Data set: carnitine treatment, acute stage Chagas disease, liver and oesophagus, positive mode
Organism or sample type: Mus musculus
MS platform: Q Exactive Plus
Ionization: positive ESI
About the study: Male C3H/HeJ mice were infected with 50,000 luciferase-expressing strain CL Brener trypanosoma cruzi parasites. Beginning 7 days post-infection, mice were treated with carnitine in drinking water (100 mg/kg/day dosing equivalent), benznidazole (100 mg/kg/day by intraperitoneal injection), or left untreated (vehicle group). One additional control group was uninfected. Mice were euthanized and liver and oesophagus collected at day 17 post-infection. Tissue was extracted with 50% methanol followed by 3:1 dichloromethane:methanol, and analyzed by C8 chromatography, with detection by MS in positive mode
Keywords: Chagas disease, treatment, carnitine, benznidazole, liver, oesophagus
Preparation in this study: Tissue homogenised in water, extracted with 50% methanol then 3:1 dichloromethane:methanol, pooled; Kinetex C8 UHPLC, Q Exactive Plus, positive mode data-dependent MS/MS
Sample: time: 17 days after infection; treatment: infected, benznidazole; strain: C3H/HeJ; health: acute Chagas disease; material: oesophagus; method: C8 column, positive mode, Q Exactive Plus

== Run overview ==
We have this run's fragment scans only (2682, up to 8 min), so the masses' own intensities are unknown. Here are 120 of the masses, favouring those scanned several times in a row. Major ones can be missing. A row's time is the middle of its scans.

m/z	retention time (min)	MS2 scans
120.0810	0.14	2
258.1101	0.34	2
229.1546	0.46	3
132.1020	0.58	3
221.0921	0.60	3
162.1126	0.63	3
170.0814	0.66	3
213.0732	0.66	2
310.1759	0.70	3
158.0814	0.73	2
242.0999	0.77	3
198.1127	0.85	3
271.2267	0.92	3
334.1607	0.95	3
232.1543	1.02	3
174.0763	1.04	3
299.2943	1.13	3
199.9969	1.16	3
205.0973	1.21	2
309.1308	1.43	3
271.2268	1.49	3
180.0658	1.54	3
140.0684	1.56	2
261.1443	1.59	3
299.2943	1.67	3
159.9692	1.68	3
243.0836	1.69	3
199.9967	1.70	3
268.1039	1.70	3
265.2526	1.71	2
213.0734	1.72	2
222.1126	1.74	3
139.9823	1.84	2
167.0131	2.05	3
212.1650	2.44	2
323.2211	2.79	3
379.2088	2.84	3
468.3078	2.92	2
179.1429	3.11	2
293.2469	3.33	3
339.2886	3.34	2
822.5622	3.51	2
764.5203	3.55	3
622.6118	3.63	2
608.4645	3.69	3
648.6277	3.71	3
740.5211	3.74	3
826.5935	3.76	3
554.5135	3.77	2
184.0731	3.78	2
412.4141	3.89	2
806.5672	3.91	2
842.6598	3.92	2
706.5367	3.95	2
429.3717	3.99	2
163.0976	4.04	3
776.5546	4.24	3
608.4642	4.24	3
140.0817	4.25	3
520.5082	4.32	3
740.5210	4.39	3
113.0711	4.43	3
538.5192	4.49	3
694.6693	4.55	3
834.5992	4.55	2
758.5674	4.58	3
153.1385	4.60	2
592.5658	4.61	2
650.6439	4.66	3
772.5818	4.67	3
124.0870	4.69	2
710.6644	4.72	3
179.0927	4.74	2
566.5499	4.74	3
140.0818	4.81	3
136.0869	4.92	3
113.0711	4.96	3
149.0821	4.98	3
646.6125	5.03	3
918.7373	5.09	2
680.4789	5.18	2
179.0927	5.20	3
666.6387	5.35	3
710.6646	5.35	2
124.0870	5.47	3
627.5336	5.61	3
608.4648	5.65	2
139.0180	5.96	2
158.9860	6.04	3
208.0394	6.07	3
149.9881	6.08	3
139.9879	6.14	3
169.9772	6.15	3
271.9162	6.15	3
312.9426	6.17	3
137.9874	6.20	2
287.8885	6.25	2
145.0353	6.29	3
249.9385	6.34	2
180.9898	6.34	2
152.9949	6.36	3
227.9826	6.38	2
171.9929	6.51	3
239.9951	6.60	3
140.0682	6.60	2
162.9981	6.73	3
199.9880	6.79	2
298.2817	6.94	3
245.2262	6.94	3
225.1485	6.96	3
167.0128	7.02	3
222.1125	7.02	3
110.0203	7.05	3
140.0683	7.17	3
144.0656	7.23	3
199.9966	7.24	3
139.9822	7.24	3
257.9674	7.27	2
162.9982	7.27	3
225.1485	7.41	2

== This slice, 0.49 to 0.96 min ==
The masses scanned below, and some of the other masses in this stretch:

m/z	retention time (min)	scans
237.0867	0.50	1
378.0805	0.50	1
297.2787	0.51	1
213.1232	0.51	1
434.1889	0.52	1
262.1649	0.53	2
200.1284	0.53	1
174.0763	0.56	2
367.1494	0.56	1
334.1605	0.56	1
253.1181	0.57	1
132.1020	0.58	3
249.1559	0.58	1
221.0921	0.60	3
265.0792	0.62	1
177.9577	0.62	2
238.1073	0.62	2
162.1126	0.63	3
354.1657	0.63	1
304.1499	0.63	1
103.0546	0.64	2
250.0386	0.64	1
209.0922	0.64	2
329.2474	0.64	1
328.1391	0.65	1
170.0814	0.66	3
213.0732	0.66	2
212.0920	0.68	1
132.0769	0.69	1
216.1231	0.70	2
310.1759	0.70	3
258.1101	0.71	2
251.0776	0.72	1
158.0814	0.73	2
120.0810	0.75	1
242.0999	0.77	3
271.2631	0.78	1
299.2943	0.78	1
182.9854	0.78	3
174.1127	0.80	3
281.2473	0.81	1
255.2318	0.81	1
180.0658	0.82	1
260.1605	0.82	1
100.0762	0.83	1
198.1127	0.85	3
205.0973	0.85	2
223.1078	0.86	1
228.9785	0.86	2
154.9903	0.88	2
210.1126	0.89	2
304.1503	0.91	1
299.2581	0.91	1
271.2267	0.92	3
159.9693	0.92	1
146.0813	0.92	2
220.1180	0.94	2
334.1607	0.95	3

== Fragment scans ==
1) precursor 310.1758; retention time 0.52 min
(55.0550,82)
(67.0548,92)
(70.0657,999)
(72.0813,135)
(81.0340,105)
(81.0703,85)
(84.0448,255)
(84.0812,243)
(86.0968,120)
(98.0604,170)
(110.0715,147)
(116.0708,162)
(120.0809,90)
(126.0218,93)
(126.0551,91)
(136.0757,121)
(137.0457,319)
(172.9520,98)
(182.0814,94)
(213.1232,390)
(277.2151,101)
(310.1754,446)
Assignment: Tentatively Pro-Pro-Pro, O=C(O)C1CCCN1C(=O)C1CCCN1C(=O)C1CCCN1 or a related isomer (C15H23N3O4, [M+H]+). Likely class: Polypeptides.
Assigned peaks: 310.1754 = precursor; 213.1232 = C10H17N2O3+ (loss of C5H7NO); 182.0814 = C9H12NO3+ (loss of C6H12N2O); 136.0757 = C8H10NO+ (loss of C7H14N2O3); 126.0551 = C6H8NO2+ (loss of C9H16N2O2); 120.0809 = C8H10N+ (loss of C7H14N2O4); 116.0708 = C5H10NO2+ (loss of C10H14N2O2); 110.0715 = C5H8N3+; 98.0604 = C5H8NO+; 86.0968 = C5H12N+; 84.0812 = C5H10N+; 84.0448 = C4H6NO+; 81.0703 = C6H9+; 81.0340 = C5H5O+; 72.0813 = C4H10N+; 70.0657 = C4H8N+; 67.0548 = C5H7+; 55.0550 = C4H7+

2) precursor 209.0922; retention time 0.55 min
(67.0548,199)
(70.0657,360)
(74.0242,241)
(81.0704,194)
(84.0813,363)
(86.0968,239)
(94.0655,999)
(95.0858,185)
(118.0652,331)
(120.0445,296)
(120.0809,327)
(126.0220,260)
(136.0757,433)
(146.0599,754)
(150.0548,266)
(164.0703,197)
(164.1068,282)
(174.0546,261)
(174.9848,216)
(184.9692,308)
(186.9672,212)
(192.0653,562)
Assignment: Kynurenine, Nc1ccccc1C(=O)CC(N)C(=O)O; C10H12N2O3, [M+H]+. No standard was run.
Assigned peaks: 192.0653 = C10H10NO3+ (loss of NH3); 174.0546 = C10H8NO2+ (loss of H2O + NH3); 164.0703 = C9H10NO2+ (loss of CH3NO); 150.0548 = C8H8NO2+ (loss of C2H5NO); 146.0599 = C9H8NO+ (loss of CH5NO2); 136.0757 = C8H10NO+ (piece *CC(=O)c1ccccc1N); 120.0809 = C8H10N+ (loss of C2H3NO3); 120.0445 = C7H6NO+ (piece *C(=O)c1ccccc1N); 118.0652 = C8H8N+ (loss of C2H5NO3); 95.0858 = C7H11+ (loss of C3H2N2O3); 94.0655 = C6H8N+ (piece *c1ccccc1N); 84.0813 = C5H10N+ (loss of C5H3NO3); 81.0704 = C6H9+ (loss of C4H4N2O3); 74.0242 = C2H4NO2+ (loss of C8H9NO); 70.0657 = C4H8N+ (loss of C6H5NO3); 67.0548 = C5H7+ (loss of C5H6N2O3)
Chance of each structure for C10H12N2O3 [M+H]+: Kynurenine, Nc1ccccc1C(=O)CC(N)C(=O)O: 100%; other: 0%

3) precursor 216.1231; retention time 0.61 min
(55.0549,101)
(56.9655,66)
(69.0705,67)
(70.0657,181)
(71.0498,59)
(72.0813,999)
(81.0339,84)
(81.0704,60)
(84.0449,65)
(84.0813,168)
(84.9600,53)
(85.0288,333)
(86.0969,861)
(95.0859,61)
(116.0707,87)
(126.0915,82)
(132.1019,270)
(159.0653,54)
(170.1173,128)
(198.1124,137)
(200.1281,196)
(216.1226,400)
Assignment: Ion C10H18NO4+, likely [M+H]+ of C10H17NO4; structure open.
Assigned peaks: 216.1226 = precursor; 198.1124 = C10H16NO3+ (loss of H2O); 170.1173 = C9H16NO2+ (loss of CH2O2); 159.0653 = C7H11O4+ (loss of C3H7N); 132.1019 = C6H14NO2+ (loss of C4H4O2); 126.0915 = C7H12NO+ (loss of C3H6O3); 116.0707 = C5H10NO2+ (loss of C5H8O2); 95.0859 = C7H11+ (loss of C3H7NO4); 86.0969 = C5H12N+ (loss of C5H6O4); 85.0288 = C4H5O2+ (loss of C6H13NO2); 84.0813 = C5H10N+ (loss of C5H8O4); 84.0449 = C4H6NO+ (loss of C6H12O3); 81.0704 = C6H9+ (loss of C4H9NO4); 81.0339 = C5H5O+ (loss of C5H13NO3); 72.0813 = C4H10N+ (loss of C6H8O4); 71.0498 = C4H7O+ (loss of C6H11NO3); 70.0657 = C4H8N+ (loss of C6H10O4); 69.0705 = C5H9+ (loss of C5H9NO4); 55.0549 = C4H7+ (loss of C6H11NO4)
Chance of each structure for C10H17NO4 [M+H]+: 4-methyl-2-(4-oxobutanoylamino)pentanoic acid, CC(C)CC(NC(=O)CCC=O)C(=O)O: 11%; other: 89%

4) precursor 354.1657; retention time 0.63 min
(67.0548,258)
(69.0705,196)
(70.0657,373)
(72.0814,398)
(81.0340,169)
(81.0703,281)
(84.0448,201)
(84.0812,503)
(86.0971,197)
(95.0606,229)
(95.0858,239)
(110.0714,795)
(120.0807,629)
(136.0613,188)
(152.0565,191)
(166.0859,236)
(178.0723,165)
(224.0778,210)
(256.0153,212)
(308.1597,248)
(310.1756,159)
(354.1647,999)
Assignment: Candidate ion formulas, none certain: C16H24N3O6+, score 0.86. Top candidate: [M+H]+ of C16H23N3O6. Assuming C16H24N3O6+: assigned ions: 310.1756 C15H24N3O4+, 308.1597 C15H22N3O4+, 178.0723 C6H12NO5+, 166.0859 C9H12NO2+, 152.0565 C4H10NO5+, 136.0613 C4H10NO4+, 120.0807 C8H10N+, 110.0714 C5H8N3+, 95.0858 C7H11+, 95.0606 C5H7N2+, 86.0971 C5H12N+, 84.0812 C5H10N+, 84.0448 C4H6NO+, 81.0703 C6H9+, 81.0340 C5H5O+, 72.0814 C4H10N+, 70.0657 C4H8N+, 69.0705 C5H9+, 67.0548 C5H7+.

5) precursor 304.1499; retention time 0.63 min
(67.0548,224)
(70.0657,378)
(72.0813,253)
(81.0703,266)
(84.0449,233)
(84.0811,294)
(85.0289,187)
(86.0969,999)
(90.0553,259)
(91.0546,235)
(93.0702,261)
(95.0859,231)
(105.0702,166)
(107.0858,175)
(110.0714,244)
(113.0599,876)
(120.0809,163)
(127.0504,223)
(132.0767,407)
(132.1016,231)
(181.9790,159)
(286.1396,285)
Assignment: Best ion formula, uncertain: C12H22N3O6+.
Assigned peaks: 286.1396 = C12H20N3O5+ (loss of H2O); 132.1016 = C6H14NO2+ (loss of C6H8N2O4); 132.0767 = C4H10N3O2+ (loss of C8H12O4); 127.0504 = C5H7N2O2+ (loss of C7H15NO4); 120.0809 = C8H10N+ (loss of C4H12N2O6); 113.0599 = C6H9O2+ (loss of C6H13N3O4); 110.0714 = C5H8N3+ (loss of C7H14O6); 107.0858 = C8H11+ (loss of C4H11N3O6); 105.0702 = C8H9+ (loss of C4H13N3O6); 95.0859 = C7H11+; 93.0702 = C7H9+; 91.0546 = C7H7+; 90.0553 = C3H8NO2+; 86.0969 = C5H12N+; 85.0289 = C4H5O2+; 84.0811 = C5H10N+; 84.0449 = C4H6NO+; 81.0703 = C6H9+; 72.0813 = C4H10N+; 70.0657 = C4H8N+; 67.0548 = C5H7+

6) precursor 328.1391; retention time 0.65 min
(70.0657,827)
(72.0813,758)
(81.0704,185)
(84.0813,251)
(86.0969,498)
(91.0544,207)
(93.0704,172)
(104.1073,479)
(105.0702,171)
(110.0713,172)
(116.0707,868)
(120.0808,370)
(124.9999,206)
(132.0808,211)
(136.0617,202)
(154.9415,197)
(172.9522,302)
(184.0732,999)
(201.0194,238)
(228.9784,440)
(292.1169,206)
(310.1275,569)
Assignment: Candidate ion formulas, none certain: C15H22NO7+, score 0.85. Top candidate: [M+H]+ of C15H21NO7. Assuming C15H22NO7+: fragment formulas: 136.0617 C4H10NO4+, 132.0808 C9H10N+, 120.0808 C8H10N+, 116.0707 C5H10NO2+, 105.0702 C8H9+, 104.1073 C5H14NO+, 93.0704 C7H9+, 91.0544 C7H7+, 86.0969 C5H12N+, 84.0813 C5H10N+, 81.0704 C6H9+, 72.0813 C4H10N+, 70.0657 C4H8N+.

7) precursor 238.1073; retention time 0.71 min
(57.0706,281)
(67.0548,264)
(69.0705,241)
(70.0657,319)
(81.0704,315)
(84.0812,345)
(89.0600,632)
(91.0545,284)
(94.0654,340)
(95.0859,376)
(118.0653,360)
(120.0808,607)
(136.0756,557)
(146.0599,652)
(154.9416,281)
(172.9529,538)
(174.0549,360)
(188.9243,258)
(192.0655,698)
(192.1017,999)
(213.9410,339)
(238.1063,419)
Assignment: Ion C12H16NO4+, likely [M+H]+ of C12H15NO4; structure open.
Assigned peaks: 238.1063 = precursor; 192.1017 = C11H14NO2+ (loss of CH2O2); 192.0655 = C10H10NO3+ (loss of C2H6O); 174.0549 = C10H8NO2+; 146.0599 = C9H8NO+ (loss of C3H8O3); 136.0756 = C8H10NO+ (loss of C4H6O3); 120.0808 = C8H10N+ (loss of C4H6O4); 118.0653 = C8H8N+ (loss of C4H8O4); 95.0859 = C7H11+ (loss of C5H5NO4); 94.0654 = C6H8N+ (loss of C6H8O4); 91.0545 = C7H7+ (loss of C5H9NO4); 89.0600 = C4H9O2+ (loss of C8H7NO2); 84.0812 = C5H10N+ (loss of C7H6O4); 81.0704 = C6H9+ (loss of C6H7NO4); 70.0657 = C4H8N+ (loss of C8H8O4); 69.0705 = C5H9+ (loss of C7H7NO4); 67.0548 = C5H7+ (loss of C7H9NO4); 57.0706 = C4H9+ (loss of C8H7NO4)

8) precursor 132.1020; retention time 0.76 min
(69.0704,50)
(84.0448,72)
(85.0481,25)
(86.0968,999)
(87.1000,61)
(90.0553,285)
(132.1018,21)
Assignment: Ion C6H14NO2+, likely [M+H]+ of C6H13NO2; structure open. Likely class: Carboxylic acids and derivatives.
Assigned peaks: 132.1018 = precursor; 90.0553 = C3H8NO2+ (loss of C3H6); 86.0968 = C5H12N+ (loss of CH2O2); 84.0448 = C4H6NO+; 69.0704 = C5H9+ (loss of CH5NO2)
Chance of each structure for C6H13NO2 [M+H]+: Leucine, CC(C)CC(N)C(=O)O: 24%; Isoleucine, CCC(C)C(N)C(=O)O: 5%; other: 71%

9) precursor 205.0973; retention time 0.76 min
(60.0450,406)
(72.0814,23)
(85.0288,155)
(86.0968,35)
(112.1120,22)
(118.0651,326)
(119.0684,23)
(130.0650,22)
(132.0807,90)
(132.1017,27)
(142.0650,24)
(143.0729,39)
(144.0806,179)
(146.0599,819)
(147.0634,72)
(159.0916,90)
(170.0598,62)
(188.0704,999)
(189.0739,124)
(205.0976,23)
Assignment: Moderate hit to Tryptophan, NC(Cc1c[nH]c2ccccc12)C(=O)O; C11H12N2O2 as [M+H]+. The formula is firmer than the structure. Could also be O=C(O)CNCc1c[nH]c2ccccc12. Compound class: Indoles and derivatives.
Assigned peaks: 205.0976 = precursor; 188.0704 = C11H10NO2+ (loss of NH3); 170.0598 = C11H8NO+ (loss of H2O + NH3); 159.0916 = C10H11N2+ (loss of CH2O2); 146.0599 = C9H8NO+ (loss of C2H5NO); 144.0806 = C10H10N+ (loss of CH3NO2); 142.0650 = C10H8N+ (loss of CH5NO2); 132.0807 = C9H10N+ (loss of C2H3NO2); 130.0650 = C9H8N+ (loss of C2H5NO2); 118.0651 = C8H8N+ (loss of C3H5NO2)

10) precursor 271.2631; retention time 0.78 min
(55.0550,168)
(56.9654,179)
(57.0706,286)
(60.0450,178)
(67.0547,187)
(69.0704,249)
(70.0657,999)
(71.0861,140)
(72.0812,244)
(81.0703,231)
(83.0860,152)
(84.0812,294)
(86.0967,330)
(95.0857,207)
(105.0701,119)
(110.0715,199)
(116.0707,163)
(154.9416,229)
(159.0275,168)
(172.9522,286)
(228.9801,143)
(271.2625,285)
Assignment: Fragments with one fitting formula: 83.0860 C6H11+, 71.0861 C5H11+, 70.0657 C4H8N+, 69.0704 C5H9+, 67.0547 C5H7+, 60.0450 C2H6NO+, 57.0706 C4H9+, 55.0550 C4H7+.

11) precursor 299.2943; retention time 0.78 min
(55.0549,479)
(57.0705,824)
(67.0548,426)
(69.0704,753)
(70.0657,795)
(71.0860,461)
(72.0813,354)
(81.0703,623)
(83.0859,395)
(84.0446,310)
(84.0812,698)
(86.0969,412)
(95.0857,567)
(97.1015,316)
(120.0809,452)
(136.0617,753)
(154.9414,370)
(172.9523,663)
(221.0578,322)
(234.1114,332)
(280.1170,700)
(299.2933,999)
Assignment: Fragments with one fitting formula: 97.1015 C7H13+, 95.0857 C7H11+, 86.0969 C5H12N+, 84.0812 C5H10N+, 84.0446 C4H6NO+, 83.0859 C6H11+, 81.0703 C6H9+, 72.0813 C4H10N+, 71.0860 C5H11+, 70.0657 C4H8N+, 69.0704 C5H9+, 67.0548 C5H7+, 57.0705 C4H9+, 55.0549 C4H7+.

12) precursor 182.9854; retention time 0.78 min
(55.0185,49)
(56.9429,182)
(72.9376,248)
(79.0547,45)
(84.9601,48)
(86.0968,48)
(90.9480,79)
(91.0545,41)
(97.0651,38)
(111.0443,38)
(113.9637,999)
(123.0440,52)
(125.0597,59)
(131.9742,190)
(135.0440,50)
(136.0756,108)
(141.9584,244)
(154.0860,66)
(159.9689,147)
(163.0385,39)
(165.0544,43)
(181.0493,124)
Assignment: Likely iron adduct ion: FeC5H7N2O2+.

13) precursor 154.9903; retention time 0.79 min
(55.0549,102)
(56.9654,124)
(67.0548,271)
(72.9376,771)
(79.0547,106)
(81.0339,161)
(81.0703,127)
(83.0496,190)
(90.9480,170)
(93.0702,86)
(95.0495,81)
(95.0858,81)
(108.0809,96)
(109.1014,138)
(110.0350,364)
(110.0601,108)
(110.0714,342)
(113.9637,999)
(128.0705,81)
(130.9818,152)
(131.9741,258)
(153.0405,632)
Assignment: Likely iron adduct ion: FeC4H7N2O+.

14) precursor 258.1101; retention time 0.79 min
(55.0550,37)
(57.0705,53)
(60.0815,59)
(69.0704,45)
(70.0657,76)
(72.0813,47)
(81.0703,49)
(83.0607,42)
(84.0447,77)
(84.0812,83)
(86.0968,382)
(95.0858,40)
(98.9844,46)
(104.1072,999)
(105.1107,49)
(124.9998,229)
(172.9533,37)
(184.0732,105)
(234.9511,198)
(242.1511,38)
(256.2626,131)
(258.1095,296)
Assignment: [M+H]+ of C8H20NO6P. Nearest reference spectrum Glycero-3-phosphocholine, C[N+](C)(C)CCOP(=O)([O-])OCC(O)CO; the fit is partial, so an isomer is as likely. Class: Lipids and lipid-like molecules > Glycerophospholipids.
Assigned peaks: 258.1095 = precursor; 184.0732 = C5H15NO4P+ (loss of C3H6O2); 124.9998 = C2H6O4P+ (loss of C6H15NO2); 104.1072 = C5H14NO+ (loss of C3H7O5P); 98.9844 = H4O4P+ (loss of C8H17NO2); 86.0968 = C5H12N+ (loss of C3H9O6P); 60.0815 = C3H10N+ (loss of C5H11O6P)

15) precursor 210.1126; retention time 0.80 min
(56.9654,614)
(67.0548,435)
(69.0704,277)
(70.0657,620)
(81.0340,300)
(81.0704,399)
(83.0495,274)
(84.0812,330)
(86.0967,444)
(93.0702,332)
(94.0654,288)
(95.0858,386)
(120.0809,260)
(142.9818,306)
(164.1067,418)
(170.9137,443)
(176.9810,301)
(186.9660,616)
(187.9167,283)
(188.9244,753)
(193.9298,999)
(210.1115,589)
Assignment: Composition C11H16NO3+; not identified further. A better scan would help confirm this.
Assigned peaks: 210.1115 = precursor; 164.1067 = C10H14NO+ (loss of CH2O2); 120.0809 = C8H10N+ (loss of C3H6O3); 95.0858 = C7H11+ (loss of C4H5NO3); 94.0654 = C6H8N+ (loss of C5H8O3); 93.0702 = C7H9+ (loss of C4H7NO3); 86.0967 = C5H12N+ (loss of C6H4O3); 84.0812 = C5H10N+ (loss of C6H6O3); 83.0495 = C5H7O+ (loss of C6H9NO2); 81.0704 = C6H9+ (loss of C5H7NO3); 81.0340 = C5H5O+ (loss of C6H11NO2); 70.0657 = C4H8N+ (loss of C7H8O3); 69.0704 = C5H9+ (loss of C6H7NO3); 67.0548 = C5H7+ (loss of C6H9NO3)

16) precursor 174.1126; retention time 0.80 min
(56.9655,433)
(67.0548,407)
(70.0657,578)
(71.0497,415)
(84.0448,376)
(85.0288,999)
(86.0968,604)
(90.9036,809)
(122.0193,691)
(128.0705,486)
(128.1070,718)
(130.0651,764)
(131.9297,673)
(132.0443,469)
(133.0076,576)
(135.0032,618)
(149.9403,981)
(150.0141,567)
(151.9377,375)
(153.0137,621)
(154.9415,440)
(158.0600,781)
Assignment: Ion C8H16NO3+, likely [M+H]+ of C8H15NO3; structure open. Some main peaks are unassigned, so the spectrum may be mixed.

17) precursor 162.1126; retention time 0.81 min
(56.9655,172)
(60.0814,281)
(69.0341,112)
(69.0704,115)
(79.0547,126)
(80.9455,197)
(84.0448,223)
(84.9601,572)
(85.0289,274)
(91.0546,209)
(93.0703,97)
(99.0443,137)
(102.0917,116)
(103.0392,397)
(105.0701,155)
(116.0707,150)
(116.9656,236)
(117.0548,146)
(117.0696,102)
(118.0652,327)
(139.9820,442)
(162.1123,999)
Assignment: Composition C7H16NO3+; not identified further. A better scan would help confirm this.
Assigned peaks: 162.1123 = precursor; 117.0548 = C5H9O3+ (loss of C2H7N); 116.0707 = C5H10NO2+ (loss of C2H6O); 103.0392 = C4H7O3+ (loss of C3H9N); 102.0917 = C5H12NO+ (loss of C2H4O2); 99.0443 = C5H7O2+; 91.0546 = C7H7+; 85.0289 = C4H5O2+; 84.0448 = C4H6NO+; 79.0547 = C6H7+; 69.0704 = C5H9+ (loss of C2H7NO3); 69.0341 = C4H5O+; 60.0814 = C3H10N+ (loss of C4H6O3)

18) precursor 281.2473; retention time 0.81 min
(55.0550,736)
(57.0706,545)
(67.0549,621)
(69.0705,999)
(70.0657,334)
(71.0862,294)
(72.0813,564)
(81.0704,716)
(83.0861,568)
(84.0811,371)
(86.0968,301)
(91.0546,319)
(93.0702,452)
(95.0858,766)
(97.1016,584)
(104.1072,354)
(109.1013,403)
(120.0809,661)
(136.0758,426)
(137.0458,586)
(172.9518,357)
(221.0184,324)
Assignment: Fragments with one fitting formula: 109.1013 C8H13+, 97.1016 C7H13+, 95.0858 C7H11+, 93.0702 C7H9+, 83.0861 C6H11+, 81.0704 C6H9+, 72.0813 C4H10N+, 71.0862 C5H11+, 70.0657 C4H8N+, 69.0705 C5H9+, 67.0549 C5H7+, 57.0706 C4H9+, 55.0550 C4H7+.

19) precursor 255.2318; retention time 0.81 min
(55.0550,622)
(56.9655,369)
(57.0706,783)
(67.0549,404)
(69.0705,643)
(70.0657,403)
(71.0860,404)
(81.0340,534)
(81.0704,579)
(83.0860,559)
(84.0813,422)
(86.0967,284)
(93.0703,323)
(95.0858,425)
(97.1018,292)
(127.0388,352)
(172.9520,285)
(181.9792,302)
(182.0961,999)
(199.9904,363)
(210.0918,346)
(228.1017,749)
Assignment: Fragments with one fitting formula: 97.1018 C7H13+, 95.0858 C7H11+, 83.0860 C6H11+, 81.0704 C6H9+, 71.0860 C5H11+, 69.0705 C5H9+, 67.0549 C5H7+, 57.0706 C4H9+, 55.0550 C4H7+.

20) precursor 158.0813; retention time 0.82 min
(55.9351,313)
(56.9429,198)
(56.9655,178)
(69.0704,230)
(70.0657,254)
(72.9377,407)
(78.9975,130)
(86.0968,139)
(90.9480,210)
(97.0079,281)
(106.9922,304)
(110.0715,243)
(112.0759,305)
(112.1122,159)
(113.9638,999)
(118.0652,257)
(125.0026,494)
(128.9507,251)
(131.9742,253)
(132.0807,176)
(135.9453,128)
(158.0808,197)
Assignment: Best ion formula, uncertain: C7H12NO3+. The call may need more than this one scan. Some main peaks are unassigned, so the spectrum may be mixed.

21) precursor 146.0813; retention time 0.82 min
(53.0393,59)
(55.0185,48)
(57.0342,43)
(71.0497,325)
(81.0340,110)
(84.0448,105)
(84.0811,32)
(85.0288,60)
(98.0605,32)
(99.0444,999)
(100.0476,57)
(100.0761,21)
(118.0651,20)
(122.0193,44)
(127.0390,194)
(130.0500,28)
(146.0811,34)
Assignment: Ion C6H12NO3+, likely [M+H]+ of C6H11NO3; structure open.
Assigned peaks: 146.0811 = precursor; 99.0444 = C5H7O2+ (loss of CH5NO); 85.0288 = C4H5O2+ (loss of C2H7NO); 84.0448 = C4H6NO+ (loss of C2H6O2); 81.0340 = C5H5O+; 71.0497 = C4H7O+ (loss of C2H5NO2); 57.0342 = C3H5O+ (loss of C3H7NO2); 55.0185 = C3H3O+ (loss of C3H9NO2); 53.0393 = C4H5+ (loss of C2H7NO3)

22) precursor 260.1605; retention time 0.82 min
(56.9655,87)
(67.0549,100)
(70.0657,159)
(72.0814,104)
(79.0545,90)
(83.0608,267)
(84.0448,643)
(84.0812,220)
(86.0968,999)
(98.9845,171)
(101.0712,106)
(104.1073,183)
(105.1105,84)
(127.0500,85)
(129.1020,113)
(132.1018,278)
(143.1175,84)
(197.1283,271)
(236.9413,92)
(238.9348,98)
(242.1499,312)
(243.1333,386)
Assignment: Ion C11H22N3O4+, likely [M+H]+ of C11H21N3O4; structure open. Likely class: Carboxylic acids and derivatives.
Assigned peaks: 243.1333 = C11H19N2O4+ (loss of NH3); 242.1499 = C11H20N3O3+ (loss of H2O); 197.1283 = C10H17N2O2+ (loss of CH5NO2); 143.1175 = C7H15N2O+ (loss of C4H7NO3); 132.1018 = C6H14NO2+ (loss of C5H8N2O2); 129.1020 = C6H13N2O+ (loss of C5H9NO3); 127.0500 = C5H7N2O2+ (loss of C6H15NO2); 104.1073 = C5H14NO+ (loss of C6H8N2O3); 101.0712 = C4H9N2O+ (loss of C7H13NO3); 86.0968 = C5H12N+ (loss of C6H10N2O4); 84.0812 = C5H10N+ (loss of C6H12N2O4); 84.0448 = C4H6NO+ (loss of C7H16N2O3); 83.0608 = C4H7N2+ (loss of C7H15NO4); 79.0545 = C6H7+ (loss of C5H15N3O4); 72.0814 = C4H10N+ (loss of C7H12N2O4); 70.0657 = C4H8N+ (loss of C7H14N2O4); 67.0549 = C5H7+ (loss of C6H15N3O4)

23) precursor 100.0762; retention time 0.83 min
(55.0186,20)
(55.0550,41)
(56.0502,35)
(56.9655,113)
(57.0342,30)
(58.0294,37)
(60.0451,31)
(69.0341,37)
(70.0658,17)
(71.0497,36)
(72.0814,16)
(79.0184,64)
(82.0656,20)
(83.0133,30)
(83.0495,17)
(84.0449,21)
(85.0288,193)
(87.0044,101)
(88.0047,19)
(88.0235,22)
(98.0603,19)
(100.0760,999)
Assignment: Composition C5H10NO+; not identified further.

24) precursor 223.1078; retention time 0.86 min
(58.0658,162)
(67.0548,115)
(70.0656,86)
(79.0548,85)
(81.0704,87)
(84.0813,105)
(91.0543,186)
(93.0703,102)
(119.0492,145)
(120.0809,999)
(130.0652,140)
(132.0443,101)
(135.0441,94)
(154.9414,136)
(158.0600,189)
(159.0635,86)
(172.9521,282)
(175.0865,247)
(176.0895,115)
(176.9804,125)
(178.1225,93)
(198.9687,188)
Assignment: Ion C11H15N2O3+, likely [M+H]+ of C11H14N2O3; structure open. A better scan would help confirm this.
Assigned peaks: 175.0865 = C10H11N2O+ (loss of CH4O2); 158.0600 = C10H8NO+; 135.0441 = C8H7O2+ (loss of C3H8N2O); 132.0443 = C8H6NO+ (loss of C3H9NO2); 130.0652 = C9H8N+ (loss of C2H7NO3); 120.0809 = C8H10N+ (loss of C3H5NO3); 119.0492 = C8H7O+ (loss of C3H8N2O2); 93.0703 = C7H9+ (loss of C4H6N2O3); 91.0543 = C7H7+ (loss of C4H8N2O3); 84.0813 = C5H10N+ (loss of C6H5NO3); 81.0704 = C6H9+ (loss of C5H6N2O3); 79.0548 = C6H7+ (loss of C5H8N2O3); 70.0656 = C4H8N+ (loss of C7H7NO3); 67.0548 = C5H7+ (loss of C6H8N2O3); 58.0658 = C3H8N+ (loss of C8H7NO3)
Chance of each structure for C11H14N2O3 [M+H]+: Glycyl-phenylalanine, NCC(=O)NC(Cc1ccccc1)C(=O)O: 47%; other: 53%

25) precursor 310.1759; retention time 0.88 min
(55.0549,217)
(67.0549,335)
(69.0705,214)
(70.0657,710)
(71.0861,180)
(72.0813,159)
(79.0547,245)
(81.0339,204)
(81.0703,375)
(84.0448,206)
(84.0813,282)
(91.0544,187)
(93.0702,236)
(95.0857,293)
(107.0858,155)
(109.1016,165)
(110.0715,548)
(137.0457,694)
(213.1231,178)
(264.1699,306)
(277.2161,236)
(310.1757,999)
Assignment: Best ion formula, uncertain: C15H24N3O4+. A better scan would help confirm this.
Assigned peaks: 310.1757 = precursor; 264.1699 = C14H22N3O2+ (loss of CH2O2); 213.1231 = C10H17N2O3+ (loss of C5H7NO); 110.0715 = C5H8N3+; 109.1016 = C8H13+; 107.0858 = C8H11+; 95.0857 = C7H11+; 93.0702 = C7H9+; 91.0544 = C7H7+; 84.0813 = C5H10N+; 84.0448 = C4H6NO+; 81.0703 = C6H9+; 81.0339 = C5H5O+; 79.0547 = C6H7+; 72.0813 = C4H10N+; 71.0861 = C5H11+; 70.0657 = C4H8N+; 69.0705 = C5H9+; 67.0549 = C5H7+; 55.0549 = C4H7+

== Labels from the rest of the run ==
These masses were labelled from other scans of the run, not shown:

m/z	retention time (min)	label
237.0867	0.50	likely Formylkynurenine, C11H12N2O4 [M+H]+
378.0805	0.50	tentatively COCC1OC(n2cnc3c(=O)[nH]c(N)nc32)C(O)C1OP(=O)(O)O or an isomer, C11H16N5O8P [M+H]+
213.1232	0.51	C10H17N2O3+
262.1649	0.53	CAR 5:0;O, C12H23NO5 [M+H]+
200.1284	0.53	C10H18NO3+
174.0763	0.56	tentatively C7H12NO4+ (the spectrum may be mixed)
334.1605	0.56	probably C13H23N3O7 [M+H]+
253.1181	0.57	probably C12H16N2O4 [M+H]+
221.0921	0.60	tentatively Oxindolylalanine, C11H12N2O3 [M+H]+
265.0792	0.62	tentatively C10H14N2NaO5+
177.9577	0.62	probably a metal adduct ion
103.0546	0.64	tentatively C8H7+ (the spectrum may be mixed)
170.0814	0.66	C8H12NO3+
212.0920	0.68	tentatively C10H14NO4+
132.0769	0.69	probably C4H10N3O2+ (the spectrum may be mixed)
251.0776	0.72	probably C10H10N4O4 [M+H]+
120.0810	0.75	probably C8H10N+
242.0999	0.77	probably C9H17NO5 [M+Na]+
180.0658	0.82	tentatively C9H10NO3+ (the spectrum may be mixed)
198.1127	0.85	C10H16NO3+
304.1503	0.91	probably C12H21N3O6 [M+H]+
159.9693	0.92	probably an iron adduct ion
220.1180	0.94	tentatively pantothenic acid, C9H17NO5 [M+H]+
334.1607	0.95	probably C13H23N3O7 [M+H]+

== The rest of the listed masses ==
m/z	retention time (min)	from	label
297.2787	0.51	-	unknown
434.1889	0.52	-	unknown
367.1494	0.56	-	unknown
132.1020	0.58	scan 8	probably C6H13NO2 [M+H]+
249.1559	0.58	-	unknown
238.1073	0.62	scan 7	probably C12H15NO4 [M+H]+
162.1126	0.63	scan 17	probably C7H16NO3+
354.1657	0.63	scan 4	unknown
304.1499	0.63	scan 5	tentatively C12H22N3O6+
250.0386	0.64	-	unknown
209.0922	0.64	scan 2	Kynurenine, C10H12N2O3 [M+H]+
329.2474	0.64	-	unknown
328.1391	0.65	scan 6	unknown
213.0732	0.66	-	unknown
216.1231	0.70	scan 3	probably C10H17NO4 [M+H]+
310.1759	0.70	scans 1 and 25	tentatively Pro-Pro-Pro or an isomer, C15H23N3O4 [M+H]+
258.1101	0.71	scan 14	tentatively Glycero-3-phosphocholine or an isomer, C8H20NO6P [M+H]+
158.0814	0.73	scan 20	tentatively C7H12NO3+ (the spectrum may be mixed)
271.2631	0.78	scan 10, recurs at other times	unknown (perhaps background, or a peak's tail)
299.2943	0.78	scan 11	unknown
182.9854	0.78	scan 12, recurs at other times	probably an iron adduct ion (perhaps background, or a peak's tail)
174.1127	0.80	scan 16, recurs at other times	probably C8H15NO3 [M+H]+ (the spectrum may be mixed) (perhaps background, or a peak's tail)
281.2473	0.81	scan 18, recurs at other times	unknown (perhaps background, or a peak's tail)
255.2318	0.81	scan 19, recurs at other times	unknown (perhaps background, or a peak's tail)
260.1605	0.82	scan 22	probably C11H21N3O4 [M+H]+
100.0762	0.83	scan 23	probably C5H10NO+
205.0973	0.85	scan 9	tentatively Tryptophan or an isomer, C11H12N2O2 [M+H]+
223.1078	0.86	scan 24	probably C11H14N2O3 [M+H]+
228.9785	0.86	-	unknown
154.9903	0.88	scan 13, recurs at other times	probably an iron adduct ion (perhaps background, or a peak's tail)
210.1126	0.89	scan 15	probably C11H16NO3+
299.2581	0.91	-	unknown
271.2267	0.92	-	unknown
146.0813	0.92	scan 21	probably C6H11NO3 [M+H]+